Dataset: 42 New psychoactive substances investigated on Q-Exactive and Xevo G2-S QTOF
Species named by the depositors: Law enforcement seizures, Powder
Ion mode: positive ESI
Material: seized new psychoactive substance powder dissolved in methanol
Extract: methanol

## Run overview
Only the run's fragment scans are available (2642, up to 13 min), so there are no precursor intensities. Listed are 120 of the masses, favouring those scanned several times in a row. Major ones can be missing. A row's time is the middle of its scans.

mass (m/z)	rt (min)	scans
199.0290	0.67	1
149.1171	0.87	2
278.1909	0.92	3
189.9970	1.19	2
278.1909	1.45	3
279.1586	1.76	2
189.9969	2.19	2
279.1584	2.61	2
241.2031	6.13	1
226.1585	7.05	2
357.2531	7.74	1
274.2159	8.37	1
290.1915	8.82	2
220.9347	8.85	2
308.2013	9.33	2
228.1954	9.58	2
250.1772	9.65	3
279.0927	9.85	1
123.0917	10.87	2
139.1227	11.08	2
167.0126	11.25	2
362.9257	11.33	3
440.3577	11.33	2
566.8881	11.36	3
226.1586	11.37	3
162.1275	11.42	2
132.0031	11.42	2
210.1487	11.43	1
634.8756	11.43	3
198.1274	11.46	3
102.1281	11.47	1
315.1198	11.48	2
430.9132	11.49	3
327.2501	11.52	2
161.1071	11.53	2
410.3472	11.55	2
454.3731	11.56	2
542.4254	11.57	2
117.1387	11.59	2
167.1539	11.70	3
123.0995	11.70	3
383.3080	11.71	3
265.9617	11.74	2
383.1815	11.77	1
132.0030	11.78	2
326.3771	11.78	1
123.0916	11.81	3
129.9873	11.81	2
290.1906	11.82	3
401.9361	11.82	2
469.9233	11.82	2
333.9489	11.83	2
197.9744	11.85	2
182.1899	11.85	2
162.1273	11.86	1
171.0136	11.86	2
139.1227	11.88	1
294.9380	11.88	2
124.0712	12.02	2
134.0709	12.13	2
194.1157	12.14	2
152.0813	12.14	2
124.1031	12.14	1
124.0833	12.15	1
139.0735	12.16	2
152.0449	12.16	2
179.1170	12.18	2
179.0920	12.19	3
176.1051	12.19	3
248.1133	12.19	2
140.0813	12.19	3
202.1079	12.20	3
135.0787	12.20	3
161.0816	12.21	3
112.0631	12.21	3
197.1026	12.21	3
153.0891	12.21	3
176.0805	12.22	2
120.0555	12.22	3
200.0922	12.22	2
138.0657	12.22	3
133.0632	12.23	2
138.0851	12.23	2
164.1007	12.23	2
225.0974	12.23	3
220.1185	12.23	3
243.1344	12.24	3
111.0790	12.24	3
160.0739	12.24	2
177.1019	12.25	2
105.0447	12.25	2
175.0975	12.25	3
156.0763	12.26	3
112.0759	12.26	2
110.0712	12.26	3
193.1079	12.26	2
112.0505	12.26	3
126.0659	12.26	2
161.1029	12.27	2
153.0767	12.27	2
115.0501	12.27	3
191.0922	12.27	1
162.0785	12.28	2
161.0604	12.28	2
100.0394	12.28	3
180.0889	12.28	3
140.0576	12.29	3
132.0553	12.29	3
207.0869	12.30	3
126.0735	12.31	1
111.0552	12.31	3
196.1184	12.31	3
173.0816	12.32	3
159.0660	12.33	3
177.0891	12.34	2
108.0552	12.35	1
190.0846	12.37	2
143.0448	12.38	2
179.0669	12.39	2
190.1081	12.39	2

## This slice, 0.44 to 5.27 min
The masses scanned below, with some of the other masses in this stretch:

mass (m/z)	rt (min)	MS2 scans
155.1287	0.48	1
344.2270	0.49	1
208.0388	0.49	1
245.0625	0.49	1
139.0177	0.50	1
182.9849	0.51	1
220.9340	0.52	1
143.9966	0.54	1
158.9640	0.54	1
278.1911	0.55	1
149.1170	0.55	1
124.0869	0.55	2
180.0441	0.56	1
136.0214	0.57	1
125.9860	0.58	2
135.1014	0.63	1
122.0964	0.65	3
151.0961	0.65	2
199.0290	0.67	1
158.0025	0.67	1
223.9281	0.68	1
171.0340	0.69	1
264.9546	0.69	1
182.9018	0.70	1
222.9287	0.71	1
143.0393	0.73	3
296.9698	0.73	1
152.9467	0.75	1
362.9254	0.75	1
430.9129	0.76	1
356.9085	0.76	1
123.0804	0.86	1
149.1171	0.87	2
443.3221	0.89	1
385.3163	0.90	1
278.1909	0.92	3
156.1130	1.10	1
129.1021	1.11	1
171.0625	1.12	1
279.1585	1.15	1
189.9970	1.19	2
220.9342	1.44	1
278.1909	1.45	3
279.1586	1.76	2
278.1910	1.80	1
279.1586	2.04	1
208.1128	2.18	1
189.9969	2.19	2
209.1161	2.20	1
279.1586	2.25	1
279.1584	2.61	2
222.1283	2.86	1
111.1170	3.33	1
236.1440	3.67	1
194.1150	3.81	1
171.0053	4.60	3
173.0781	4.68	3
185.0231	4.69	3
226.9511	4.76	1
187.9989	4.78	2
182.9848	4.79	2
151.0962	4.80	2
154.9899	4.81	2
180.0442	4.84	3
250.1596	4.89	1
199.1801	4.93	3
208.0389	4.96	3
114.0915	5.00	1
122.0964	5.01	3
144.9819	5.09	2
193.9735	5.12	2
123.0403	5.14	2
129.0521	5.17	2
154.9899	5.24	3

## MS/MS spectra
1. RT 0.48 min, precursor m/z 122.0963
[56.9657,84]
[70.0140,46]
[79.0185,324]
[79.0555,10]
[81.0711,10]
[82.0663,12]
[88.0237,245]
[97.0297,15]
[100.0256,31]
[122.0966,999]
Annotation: Ion formula probably C8H12N+. A better scan would help confirm this.

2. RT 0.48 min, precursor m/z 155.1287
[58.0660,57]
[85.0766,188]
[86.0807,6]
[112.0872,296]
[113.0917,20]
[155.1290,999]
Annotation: [M+H]+ of C7H14N4; a weak lead is 1,3,6,8-tetrazatricyclo[4.3.1.13,8]undecane, C1CN2CN3CN1CN(C2)C3 or something close to it.
Chance of each structure: 1,3,6,8-tetrazatricyclo[4.3.1.13,8]undecane, C1CN2CN3CN1CN(C2)C3 as [M+H]+ (0.39); 2-methyl-1,3,5,7-tetrazatricyclo[3.3.1.13,7]decane, CC1N2CN3CN(C2)CN1C3 as [M+H]+ (0.08); 1-methyl-3,5,7-triaza-1-azoniatricyclo[3.3.1.13,7]decane, C[N+]12CN3CN(CN(C3)C1)C2 as [M]+ (0.05); something else (0.48)
Peak formulas, by exact mass: 155.1290 precursor; 112.0872 C5H10N3+ loss of C2H5N; 85.0766 C4H9N2+ loss of C3H6N2; 58.0660 C3H8N+ loss of C4H7N3

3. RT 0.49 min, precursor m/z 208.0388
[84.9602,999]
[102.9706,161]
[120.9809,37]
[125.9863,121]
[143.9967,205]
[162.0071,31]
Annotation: Reads as calcium adduct ion (CaC7H10N3O2+).

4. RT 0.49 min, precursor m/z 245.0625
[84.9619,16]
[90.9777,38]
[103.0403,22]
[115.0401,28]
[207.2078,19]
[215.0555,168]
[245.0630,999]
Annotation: Tentative formulas, best first: C8H14NaO7+ 0.21.

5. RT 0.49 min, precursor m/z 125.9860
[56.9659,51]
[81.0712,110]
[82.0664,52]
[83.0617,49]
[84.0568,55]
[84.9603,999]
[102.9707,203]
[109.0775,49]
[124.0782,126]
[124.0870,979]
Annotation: Unassigned.

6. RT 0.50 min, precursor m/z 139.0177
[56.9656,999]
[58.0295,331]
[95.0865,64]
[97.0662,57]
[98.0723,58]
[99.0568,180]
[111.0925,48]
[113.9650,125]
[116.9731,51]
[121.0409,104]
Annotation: Reads as calcium adduct ion (CaC4H7N2O+). A better scan would help confirm this.

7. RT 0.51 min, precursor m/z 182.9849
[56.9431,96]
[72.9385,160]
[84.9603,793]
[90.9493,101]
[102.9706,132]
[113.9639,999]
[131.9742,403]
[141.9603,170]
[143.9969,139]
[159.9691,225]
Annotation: Likely inorganic or metal-containing ion.

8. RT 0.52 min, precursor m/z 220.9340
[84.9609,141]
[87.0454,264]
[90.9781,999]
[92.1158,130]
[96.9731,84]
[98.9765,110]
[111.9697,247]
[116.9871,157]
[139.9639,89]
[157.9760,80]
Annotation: Likely inorganic or metal-containing ion.

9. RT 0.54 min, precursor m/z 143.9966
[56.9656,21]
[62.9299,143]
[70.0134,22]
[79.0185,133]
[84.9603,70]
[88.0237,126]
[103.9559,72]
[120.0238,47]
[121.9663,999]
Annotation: Likely inorganic or metal-containing ion. A better scan would help confirm this.

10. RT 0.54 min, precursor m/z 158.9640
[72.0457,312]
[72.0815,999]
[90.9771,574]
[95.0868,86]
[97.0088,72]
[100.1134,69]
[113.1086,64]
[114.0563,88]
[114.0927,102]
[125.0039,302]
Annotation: No annotation.

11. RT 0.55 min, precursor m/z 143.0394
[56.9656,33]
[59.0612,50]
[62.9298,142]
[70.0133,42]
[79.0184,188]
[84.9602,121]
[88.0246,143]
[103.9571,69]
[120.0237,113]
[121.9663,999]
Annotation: No annotation.

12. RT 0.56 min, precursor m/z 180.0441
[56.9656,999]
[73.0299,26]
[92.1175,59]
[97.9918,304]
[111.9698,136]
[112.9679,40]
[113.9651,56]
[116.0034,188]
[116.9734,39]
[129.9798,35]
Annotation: Reads as calcium adduct ion (CaC6H10N3O+).

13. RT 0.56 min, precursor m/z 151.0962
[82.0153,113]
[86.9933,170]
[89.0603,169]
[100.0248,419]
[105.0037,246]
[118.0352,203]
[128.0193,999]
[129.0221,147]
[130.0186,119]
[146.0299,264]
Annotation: Ion formula C6H15O4+; adduct and structure open. Some main peaks are unassigned, so the spectrum may be mixed.

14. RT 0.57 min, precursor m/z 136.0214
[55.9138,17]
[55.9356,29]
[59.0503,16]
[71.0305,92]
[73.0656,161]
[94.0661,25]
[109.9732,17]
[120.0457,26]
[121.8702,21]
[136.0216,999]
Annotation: Fragments with one fitting formula: 59.0503 C3H7O+.

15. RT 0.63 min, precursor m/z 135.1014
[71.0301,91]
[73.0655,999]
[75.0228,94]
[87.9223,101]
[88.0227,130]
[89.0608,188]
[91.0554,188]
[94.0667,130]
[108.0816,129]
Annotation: [M+H]+ of C6H14O3; best candidate, uncertain: 2-(2-Ethoxyethoxy)ethanol, CCOCCOCCO. Likely class: Organooxygen compounds. A better scan would help confirm this.
Chance of each structure for C6H14O3 [M+H]+: 2-(2-Ethoxyethoxy)ethanol, CCOCCOCCO (0.63); something else (0.37)
Peak formulas, by exact mass: 89.0608 C4H9O2+ loss of C2H6O; 73.0655 C4H9O+ loss of C2H6O2

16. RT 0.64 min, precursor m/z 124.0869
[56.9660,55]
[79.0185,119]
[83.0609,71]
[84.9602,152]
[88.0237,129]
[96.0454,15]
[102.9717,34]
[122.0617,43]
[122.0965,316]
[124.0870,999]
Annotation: Ion formula probably C6H10N3+.

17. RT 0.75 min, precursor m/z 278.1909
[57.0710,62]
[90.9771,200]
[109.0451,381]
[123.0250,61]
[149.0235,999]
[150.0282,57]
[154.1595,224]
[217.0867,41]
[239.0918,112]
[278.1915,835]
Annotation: Ion formula C17H25FNO+; adduct and structure open.

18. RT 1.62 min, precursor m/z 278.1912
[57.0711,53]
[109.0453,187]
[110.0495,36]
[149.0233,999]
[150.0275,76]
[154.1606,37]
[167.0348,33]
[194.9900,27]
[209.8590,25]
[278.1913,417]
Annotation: Ion formula C17H25FNO+; adduct and structure open. A better scan would help confirm this. Some main peaks are unassigned, so the spectrum may be mixed.

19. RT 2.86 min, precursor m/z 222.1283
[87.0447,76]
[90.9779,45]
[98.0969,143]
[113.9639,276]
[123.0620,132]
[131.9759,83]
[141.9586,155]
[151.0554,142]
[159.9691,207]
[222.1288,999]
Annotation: Fragments with one fitting formula: 98.0969 C6H12N+, 87.0447 C4H7O2+.

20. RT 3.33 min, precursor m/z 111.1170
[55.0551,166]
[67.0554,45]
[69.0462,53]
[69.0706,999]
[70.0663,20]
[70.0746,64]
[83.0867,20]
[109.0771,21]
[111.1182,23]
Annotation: Ion formula C8H15+; adduct and structure open.
Peak formulas, by exact mass: 111.1182 precursor; 69.0706 C5H9+ loss of C3H6; 67.0554 C5H7+ loss of C3H8; 55.0551 C4H7+ loss of C4H8

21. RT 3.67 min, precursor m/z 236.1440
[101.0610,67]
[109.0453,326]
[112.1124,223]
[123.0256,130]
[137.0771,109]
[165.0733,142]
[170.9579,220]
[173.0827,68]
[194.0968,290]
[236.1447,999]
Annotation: Likely formula C14H18FNO ([M+H]+, ion C14H19FNO+). Likely class: Organooxygen compounds.
Chance of each structure for C14H18FNO [M+H]+: 1-(4-fluorophenyl)-2-pyrrolidin-1-ylbutan-1-one, CCC(C(=O)c1ccc(F)cc1)N1CCCC1 (0.45); something else (0.55)
Peak formulas, by exact mass: 236.1447 precursor; 194.0968 C11H13FNO+ loss of C3H6; 137.0771 C9H10F+ loss of C5H9NO; 123.0256 C7H4FO+; 112.1124 C7H14N+; 109.0453 C7H6F+

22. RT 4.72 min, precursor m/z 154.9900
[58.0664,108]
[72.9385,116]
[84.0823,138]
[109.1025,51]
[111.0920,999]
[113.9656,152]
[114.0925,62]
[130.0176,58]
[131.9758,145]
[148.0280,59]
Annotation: Not annotated.

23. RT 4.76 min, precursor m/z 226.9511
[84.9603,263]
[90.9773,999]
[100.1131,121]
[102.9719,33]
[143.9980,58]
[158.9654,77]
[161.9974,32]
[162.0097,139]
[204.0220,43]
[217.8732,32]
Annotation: Likely salt cluster ion.

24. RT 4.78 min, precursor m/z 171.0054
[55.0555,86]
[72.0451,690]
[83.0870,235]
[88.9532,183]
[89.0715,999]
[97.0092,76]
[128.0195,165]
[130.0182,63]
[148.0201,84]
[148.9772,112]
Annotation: Unassigned.

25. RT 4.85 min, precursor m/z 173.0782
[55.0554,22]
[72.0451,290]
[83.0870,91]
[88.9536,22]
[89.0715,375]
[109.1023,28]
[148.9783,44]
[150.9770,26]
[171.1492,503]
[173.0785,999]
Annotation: No confident match or formula.

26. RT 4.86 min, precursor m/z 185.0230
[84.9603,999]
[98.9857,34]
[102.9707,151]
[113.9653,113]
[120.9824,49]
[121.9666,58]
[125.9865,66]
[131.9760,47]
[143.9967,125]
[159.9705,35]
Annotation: Reads as calcium adduct ion (CaC6H8N3Na+).

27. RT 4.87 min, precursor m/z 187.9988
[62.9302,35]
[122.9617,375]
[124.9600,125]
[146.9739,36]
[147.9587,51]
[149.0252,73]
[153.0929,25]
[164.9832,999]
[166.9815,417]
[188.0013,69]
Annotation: Likely inorganic or metal-containing ion.

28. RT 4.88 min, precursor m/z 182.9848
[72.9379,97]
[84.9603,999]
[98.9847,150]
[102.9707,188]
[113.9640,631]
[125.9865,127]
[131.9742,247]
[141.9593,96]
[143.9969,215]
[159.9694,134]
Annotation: Likely inorganic or metal-containing ion. A better scan would help confirm this.

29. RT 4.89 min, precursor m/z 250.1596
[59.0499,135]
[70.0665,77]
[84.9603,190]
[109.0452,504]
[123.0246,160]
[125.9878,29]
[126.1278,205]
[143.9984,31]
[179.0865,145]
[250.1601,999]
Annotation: [M+H]+ of C15H20FNO; a weak lead is 1-(4-fluorophenyl)-2-pyrrolidin-1-ylpentan-1-one, CCCC(C(=O)c1ccc(F)cc1)N1CCCC1 or something close to it.
Chance of each structure for C15H20FNO [M+H]+: 1-(4-fluorophenyl)-2-pyrrolidin-1-ylpentan-1-one, CCCC(C(=O)c1ccc(F)cc1)N1CCCC1 (0.39); 1-(3-fluorophenyl)-2-pyrrolidin-1-ylpentan-1-one, CCCC(C(=O)c1cccc(F)c1)N1CCCC1 (0.06); something else (0.55)
Peak formulas, by exact mass: 250.1601 precursor; 179.0865 C11H12FO+ loss of C4H9N; 126.1278 C8H16N+; 109.0452 C7H6F+; 70.0665 C4H8N+; 59.0499 C3H7O+

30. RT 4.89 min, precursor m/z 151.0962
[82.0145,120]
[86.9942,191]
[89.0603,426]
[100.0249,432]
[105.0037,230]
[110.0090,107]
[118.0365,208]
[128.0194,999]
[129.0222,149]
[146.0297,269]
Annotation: Ion formula C6H15O4+; adduct and structure open. Some main peaks are unassigned, so the spectrum may be mixed.

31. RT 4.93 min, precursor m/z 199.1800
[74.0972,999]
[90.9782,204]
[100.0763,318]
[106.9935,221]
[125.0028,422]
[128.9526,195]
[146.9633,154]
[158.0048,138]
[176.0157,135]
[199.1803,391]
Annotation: Likely formula C11H22N2O ([M+H]+, ion C11H23N2O+).

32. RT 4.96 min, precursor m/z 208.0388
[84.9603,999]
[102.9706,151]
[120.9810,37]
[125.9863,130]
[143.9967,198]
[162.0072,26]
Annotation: Reads as calcium adduct ion (CaC7H10N3O2+).

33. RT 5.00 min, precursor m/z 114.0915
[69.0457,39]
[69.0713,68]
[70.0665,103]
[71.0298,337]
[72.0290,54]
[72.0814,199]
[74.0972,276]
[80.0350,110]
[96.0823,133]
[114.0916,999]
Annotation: Likely formula C6H11NO ([M+H]+, ion C6H12NO+).
Chance of each structure for C6H11NO [M+H]+: Caprolactam, OC1=NCCCCC1 (0.39); azepan-4-one, O=C1CCCNCC1 (0.03); 2-Acetylpyrrolidine, CC(=O)C1CCCN1 (0.03); something else (0.55)
Peak formulas, by exact mass: 114.0916 precursor; 96.0823 C6H10N+ loss of H2O; 72.0814 C4H10N+ loss of C2H2O; 70.0665 C4H8N+ loss of C2H4O; 69.0713 C5H9+ loss of CH3NO

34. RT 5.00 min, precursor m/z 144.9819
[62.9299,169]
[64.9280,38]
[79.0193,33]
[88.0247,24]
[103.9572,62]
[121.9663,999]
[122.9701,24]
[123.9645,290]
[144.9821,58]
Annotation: Likely inorganic or metal-containing ion.

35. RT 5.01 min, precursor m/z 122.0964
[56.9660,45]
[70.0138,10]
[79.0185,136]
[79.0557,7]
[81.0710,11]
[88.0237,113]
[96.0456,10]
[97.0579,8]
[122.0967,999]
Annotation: Ion formula C8H12N+; adduct and structure open. A better scan would help confirm this.

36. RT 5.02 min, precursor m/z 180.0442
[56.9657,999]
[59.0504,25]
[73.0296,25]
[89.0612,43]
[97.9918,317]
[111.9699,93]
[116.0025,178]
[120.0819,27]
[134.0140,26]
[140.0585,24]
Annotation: Reads as calcium adduct ion (CaC6H10N3O+).

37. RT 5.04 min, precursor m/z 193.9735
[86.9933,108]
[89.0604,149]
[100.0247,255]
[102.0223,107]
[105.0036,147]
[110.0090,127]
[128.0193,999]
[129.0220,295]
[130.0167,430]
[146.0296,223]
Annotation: No annotation.

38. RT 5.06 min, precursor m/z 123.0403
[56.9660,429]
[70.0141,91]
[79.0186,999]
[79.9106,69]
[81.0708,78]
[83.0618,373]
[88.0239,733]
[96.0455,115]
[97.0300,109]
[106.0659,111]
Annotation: Unknown.

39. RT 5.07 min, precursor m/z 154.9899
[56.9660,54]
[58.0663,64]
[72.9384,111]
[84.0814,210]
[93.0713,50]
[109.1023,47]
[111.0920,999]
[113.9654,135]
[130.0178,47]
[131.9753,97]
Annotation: No annotation.

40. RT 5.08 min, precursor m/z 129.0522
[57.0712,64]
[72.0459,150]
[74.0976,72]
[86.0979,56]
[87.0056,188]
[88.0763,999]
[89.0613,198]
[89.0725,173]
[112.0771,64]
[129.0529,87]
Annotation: Losses from the precursor: C3H6 to 87.0056. Fragments with one fitting formula: 89.0613 C4H9O2+, 57.0712 C4H9+. Possible markers: 89.0613 (polyethylene glycol unit).

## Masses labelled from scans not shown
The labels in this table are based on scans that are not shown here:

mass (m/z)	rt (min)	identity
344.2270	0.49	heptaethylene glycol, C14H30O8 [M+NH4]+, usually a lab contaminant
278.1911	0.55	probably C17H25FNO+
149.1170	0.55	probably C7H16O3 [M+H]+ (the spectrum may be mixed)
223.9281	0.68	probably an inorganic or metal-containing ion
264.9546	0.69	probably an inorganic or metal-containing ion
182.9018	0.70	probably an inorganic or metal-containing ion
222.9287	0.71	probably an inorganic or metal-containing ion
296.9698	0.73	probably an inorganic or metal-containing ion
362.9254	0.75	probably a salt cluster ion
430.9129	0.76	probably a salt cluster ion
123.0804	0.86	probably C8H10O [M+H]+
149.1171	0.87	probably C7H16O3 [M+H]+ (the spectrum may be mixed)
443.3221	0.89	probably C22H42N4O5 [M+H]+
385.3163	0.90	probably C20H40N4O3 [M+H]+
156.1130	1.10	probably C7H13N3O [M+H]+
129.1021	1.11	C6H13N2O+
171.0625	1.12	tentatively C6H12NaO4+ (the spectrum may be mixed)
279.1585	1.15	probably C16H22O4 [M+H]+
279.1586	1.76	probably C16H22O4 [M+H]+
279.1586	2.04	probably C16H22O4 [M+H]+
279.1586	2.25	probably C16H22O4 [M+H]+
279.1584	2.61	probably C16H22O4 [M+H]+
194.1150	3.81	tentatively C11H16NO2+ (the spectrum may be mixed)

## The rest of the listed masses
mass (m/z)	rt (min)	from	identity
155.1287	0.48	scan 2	tentatively 1,3,6,8-tetrazatricyclo[4.3.1.13,8]undecane or an isomer, C7H14N4 [M+H]+, usually a lab contaminant
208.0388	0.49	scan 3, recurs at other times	probably a calcium adduct ion (perhaps background, or a peak's tail)
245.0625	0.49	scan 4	not assigned
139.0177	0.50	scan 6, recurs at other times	probably a calcium adduct ion (perhaps background, or a peak's tail)
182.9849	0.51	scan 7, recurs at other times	probably an inorganic or metal-containing ion (perhaps background, or a peak's tail)
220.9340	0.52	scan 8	probably an inorganic or metal-containing ion
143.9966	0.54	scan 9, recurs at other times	probably an inorganic or metal-containing ion (perhaps background, or a peak's tail)
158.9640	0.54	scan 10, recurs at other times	not assigned (perhaps background, or a peak's tail)
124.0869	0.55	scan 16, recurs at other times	tentatively C6H10N3+ (perhaps background, or a peak's tail)
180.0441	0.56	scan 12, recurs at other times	probably a calcium adduct ion (perhaps background, or a peak's tail)
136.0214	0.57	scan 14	not assigned
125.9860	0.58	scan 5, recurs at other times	not assigned (perhaps background, or a peak's tail)
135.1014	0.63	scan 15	tentatively 2-(2-Ethoxyethoxy)ethanol, C6H14O3 [M+H]+, usually a lab contaminant
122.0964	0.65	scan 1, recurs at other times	tentatively C8H12N+ (perhaps background, or a peak's tail)
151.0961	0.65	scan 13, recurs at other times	probably C6H15O4+ (the spectrum may be mixed) (perhaps background, or a peak's tail)
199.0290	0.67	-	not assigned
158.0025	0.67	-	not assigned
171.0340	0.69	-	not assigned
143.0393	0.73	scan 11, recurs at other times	not assigned (perhaps background, or a peak's tail)
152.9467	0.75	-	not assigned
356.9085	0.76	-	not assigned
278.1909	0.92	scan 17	probably C17H25FNO+
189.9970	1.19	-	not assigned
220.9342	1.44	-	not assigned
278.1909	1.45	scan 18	probably C17H25FNO+ (the spectrum may be mixed)
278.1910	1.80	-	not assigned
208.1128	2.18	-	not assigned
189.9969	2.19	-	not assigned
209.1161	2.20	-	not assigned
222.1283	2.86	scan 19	not assigned
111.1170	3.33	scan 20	C8H15+
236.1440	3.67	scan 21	probably C14H18FNO [M+H]+
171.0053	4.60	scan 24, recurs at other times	not assigned (perhaps background, or a peak's tail)
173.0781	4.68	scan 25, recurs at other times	not assigned (perhaps background, or a peak's tail)
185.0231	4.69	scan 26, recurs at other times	probably a calcium adduct ion (perhaps background, or a peak's tail)
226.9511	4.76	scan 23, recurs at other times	probably a salt cluster ion (perhaps background, or a peak's tail)
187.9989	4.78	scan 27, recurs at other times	probably an inorganic or metal-containing ion (perhaps background, or a peak's tail)
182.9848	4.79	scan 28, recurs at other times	probably an inorganic or metal-containing ion (perhaps background, or a peak's tail)
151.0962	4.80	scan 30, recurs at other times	probably C6H15O4+ (the spectrum may be mixed) (perhaps background, or a peak's tail)
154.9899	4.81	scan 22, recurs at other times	not assigned (perhaps background, or a peak's tail)
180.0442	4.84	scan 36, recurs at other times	probably a calcium adduct ion (perhaps background, or a peak's tail)
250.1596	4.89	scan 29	tentatively 1-(4-fluorophenyl)-2-pyrrolidin-1-ylpentan-1-one or an isomer, C15H20FNO [M+H]+
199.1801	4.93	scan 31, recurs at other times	probably C11H22N2O [M+H]+ (perhaps background, or a peak's tail)
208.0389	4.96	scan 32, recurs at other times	probably a calcium adduct ion (perhaps background, or a peak's tail)
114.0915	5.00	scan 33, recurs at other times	probably C6H11NO [M+H]+ (perhaps background, or a peak's tail)
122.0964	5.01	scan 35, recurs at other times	probably C8H12N+ (perhaps background, or a peak's tail)
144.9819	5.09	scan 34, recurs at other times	probably an inorganic or metal-containing ion (perhaps background, or a peak's tail)
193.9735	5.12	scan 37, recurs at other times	not assigned (perhaps background, or a peak's tail)
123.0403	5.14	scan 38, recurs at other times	not assigned (perhaps background, or a peak's tail)
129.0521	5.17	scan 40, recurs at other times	not assigned (perhaps background, or a peak's tail)
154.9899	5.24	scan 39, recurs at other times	not assigned (perhaps background, or a peak's tail)